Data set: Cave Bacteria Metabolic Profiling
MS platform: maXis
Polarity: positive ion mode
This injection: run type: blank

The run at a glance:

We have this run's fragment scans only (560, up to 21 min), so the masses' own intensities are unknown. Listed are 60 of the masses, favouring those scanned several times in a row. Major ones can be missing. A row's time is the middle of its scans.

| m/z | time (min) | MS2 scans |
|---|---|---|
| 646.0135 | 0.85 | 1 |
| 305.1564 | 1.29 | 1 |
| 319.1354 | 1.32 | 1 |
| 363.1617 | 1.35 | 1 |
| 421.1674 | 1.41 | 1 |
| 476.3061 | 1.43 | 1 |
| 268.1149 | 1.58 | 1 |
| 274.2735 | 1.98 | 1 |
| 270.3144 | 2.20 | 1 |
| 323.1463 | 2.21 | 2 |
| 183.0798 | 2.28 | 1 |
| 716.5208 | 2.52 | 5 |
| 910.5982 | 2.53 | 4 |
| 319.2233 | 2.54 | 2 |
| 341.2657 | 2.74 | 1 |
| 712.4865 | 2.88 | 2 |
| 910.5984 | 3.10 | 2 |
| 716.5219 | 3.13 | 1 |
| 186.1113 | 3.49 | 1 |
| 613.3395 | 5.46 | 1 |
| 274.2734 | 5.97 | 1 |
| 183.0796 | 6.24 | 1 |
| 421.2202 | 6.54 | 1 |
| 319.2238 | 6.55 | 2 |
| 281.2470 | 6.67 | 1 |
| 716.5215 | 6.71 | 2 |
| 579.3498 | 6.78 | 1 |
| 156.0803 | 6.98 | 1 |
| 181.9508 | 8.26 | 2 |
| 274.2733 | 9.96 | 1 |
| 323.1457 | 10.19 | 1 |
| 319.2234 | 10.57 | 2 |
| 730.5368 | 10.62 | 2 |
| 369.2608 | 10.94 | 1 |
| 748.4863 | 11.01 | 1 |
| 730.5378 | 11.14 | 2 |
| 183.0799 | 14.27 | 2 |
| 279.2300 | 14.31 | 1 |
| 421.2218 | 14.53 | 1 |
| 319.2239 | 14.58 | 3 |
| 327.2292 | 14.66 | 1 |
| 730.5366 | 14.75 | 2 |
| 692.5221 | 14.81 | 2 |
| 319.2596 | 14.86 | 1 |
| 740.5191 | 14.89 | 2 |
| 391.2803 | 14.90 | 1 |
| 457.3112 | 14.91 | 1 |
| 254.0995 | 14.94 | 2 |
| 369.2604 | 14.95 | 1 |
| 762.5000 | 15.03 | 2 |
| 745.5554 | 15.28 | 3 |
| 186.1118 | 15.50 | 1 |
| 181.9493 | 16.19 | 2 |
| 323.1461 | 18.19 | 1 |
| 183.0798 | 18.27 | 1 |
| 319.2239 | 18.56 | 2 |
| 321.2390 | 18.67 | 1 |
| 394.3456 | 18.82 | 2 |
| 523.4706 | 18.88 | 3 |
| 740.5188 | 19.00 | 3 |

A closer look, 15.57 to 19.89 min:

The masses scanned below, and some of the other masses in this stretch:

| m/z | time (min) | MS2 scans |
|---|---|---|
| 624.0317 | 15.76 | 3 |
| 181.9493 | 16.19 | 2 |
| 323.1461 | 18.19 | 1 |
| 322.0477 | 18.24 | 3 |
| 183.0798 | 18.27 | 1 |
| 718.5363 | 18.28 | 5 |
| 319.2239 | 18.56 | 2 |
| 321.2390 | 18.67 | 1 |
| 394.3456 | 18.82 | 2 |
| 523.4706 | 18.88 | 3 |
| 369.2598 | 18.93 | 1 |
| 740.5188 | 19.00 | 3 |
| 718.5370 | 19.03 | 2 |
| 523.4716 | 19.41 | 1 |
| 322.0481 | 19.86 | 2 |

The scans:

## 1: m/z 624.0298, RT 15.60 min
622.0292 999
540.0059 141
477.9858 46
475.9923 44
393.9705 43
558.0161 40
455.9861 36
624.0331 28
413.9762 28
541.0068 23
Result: Reads as inorganic or metal-containing ion. Estimated probability 0.80.

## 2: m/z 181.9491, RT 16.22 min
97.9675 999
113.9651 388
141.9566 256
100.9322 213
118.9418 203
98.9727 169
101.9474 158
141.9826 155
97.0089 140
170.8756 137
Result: Reads as inorganic or metal-containing ion. A better scan would help confirm this. Estimated probability 0.74.

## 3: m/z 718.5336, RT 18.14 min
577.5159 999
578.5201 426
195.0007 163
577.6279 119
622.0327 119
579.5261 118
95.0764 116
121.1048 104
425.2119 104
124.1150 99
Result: Ion formula probably C39H77NO8P+. Estimated probability 0.81. Class: Glycerophospholipids.
Peak formulas, by exact mass: 577.5159 C37H69O4+

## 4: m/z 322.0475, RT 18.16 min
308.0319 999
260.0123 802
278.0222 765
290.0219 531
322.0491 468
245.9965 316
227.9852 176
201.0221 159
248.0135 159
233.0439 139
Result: Neutral losses: CH4O to 290.0219. Tentative formulas, best first: C13H12N3O5S+, score 0.12. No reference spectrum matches.

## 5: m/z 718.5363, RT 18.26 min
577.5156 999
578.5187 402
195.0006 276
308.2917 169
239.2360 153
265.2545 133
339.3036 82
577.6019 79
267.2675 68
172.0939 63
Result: [M+H]+ of PE 34:1, C39H76NO8P (rule-based lipid annotation).
Peak formulas, by exact mass: 577.5156 C37H69O4+; 339.3036 C25H39+; 308.2917 C20H38NO+; 267.2675 C18H35O+; 265.2545 C18H33O+; 239.2360 C16H31O+

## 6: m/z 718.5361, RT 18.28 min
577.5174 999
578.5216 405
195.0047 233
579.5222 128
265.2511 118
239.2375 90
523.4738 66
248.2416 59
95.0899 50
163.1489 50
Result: Level 3: PE 34:1 | C39H76NO8P | [M+H]+.
Peak formulas, by exact mass: 577.5174 C37H69O4+; 523.4738 C33H63O4+; 265.2511 C18H33O+; 239.2375 C16H31O+; 195.0047 C5H8O6P+; 163.1489 C12H19+

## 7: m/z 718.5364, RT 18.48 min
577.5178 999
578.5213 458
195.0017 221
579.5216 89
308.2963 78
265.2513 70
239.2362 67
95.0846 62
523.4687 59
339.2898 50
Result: Level 3: PE 34:1 | C39H76NO8P | [M+H]+.
Peak formulas, by exact mass: 577.5178 C37H69O4+; 339.2898 C21H39O3+; 308.2963 C20H38NO+; 265.2513 C18H33O+; 239.2362 C16H31O+; 95.0846 C7H11+

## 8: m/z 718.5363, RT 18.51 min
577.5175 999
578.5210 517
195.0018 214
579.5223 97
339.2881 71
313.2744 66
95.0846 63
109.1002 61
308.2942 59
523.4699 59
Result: phosphatidylethanolamine; PE 34:1; C39H76NO8P; [M+H]+.
Peak formulas, by exact mass: 577.5175 C37H69O4+; 339.2881 C21H39O3+; 313.2744 C19H37O3+; 308.2942 C20H38NO+; 109.1002 C8H13+; 95.0846 C7H11+

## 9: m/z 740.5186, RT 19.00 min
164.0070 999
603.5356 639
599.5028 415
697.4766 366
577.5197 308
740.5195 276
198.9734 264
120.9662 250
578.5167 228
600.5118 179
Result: Ion C39H76NNaO8P+, likely [M+Na]+ of C39H76NO8P; structure open. Estimated probability 0.74. Class: Glycerophospholipids.
Peak formulas, by exact mass: 740.5195 precursor; 697.4766 C37H71NaO8P+ (C2H5N lost); 603.5356 C37H72NaO4+; 599.5028 C37H68NaO4+; 164.0070 C2H8NNaO4P+

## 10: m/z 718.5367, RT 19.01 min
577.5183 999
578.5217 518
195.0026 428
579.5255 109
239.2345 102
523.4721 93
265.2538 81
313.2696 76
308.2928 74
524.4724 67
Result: [M+H]+ of PE 34:1, C39H76NO8P (rule-based lipid annotation).
Peak formulas, by exact mass: 578.5217 C33H73NO4P+; 577.5183 C37H69O4+; 523.4721 C33H63O4+; 308.2928 C20H38NO+; 265.2538 C18H33O+; 239.2345 C16H31O+

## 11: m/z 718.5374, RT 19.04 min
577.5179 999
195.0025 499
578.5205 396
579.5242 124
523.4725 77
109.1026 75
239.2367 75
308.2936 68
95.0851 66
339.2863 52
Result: Fragments are those of a phosphatidylethanolamine. Mass fits PE 34:1, C39H76NO8P, as [M+H]+.
Peak formulas, by exact mass: 577.5179 C37H69O4+; 523.4725 C33H63O4+; 339.2863 C21H39O3+; 308.2936 C20H38NO+; 239.2367 C16H31O+; 109.1026 C8H13+; 95.0851 C7H11+

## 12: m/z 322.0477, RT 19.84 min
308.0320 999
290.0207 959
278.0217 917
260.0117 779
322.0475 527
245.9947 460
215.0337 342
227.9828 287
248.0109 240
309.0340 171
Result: Neutral losses: CH4O to 290.0207. Tentative formulas, best first: C13H12N3O5S+, score 0.18. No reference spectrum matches.

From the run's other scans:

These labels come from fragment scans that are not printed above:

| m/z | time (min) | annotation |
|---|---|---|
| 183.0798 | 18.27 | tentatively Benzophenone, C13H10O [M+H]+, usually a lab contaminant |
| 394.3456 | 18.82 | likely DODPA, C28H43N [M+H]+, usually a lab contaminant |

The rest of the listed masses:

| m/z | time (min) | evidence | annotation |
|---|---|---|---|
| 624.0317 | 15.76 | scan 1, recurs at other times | probably an inorganic or metal-containing ion (perhaps background, or a peak's tail) |
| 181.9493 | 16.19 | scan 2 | probably an inorganic or metal-containing ion |
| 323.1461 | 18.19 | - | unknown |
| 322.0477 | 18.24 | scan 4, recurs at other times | unknown (perhaps background, or a peak's tail) |
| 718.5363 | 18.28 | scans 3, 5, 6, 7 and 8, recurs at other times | PE 34:1, C39H76NO8P [M+H]+ (perhaps background, or a peak's tail) |
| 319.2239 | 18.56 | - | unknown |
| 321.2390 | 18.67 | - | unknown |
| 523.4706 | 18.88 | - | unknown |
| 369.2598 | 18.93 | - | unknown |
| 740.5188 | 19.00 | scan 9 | probably C39H76NO8P [M+Na]+ |
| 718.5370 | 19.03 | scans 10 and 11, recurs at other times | PE 34:1, C39H76NO8P [M+H]+ (perhaps background, or a peak's tail) |
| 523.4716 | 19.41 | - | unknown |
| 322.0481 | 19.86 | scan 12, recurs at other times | unknown (perhaps background, or a peak's tail) |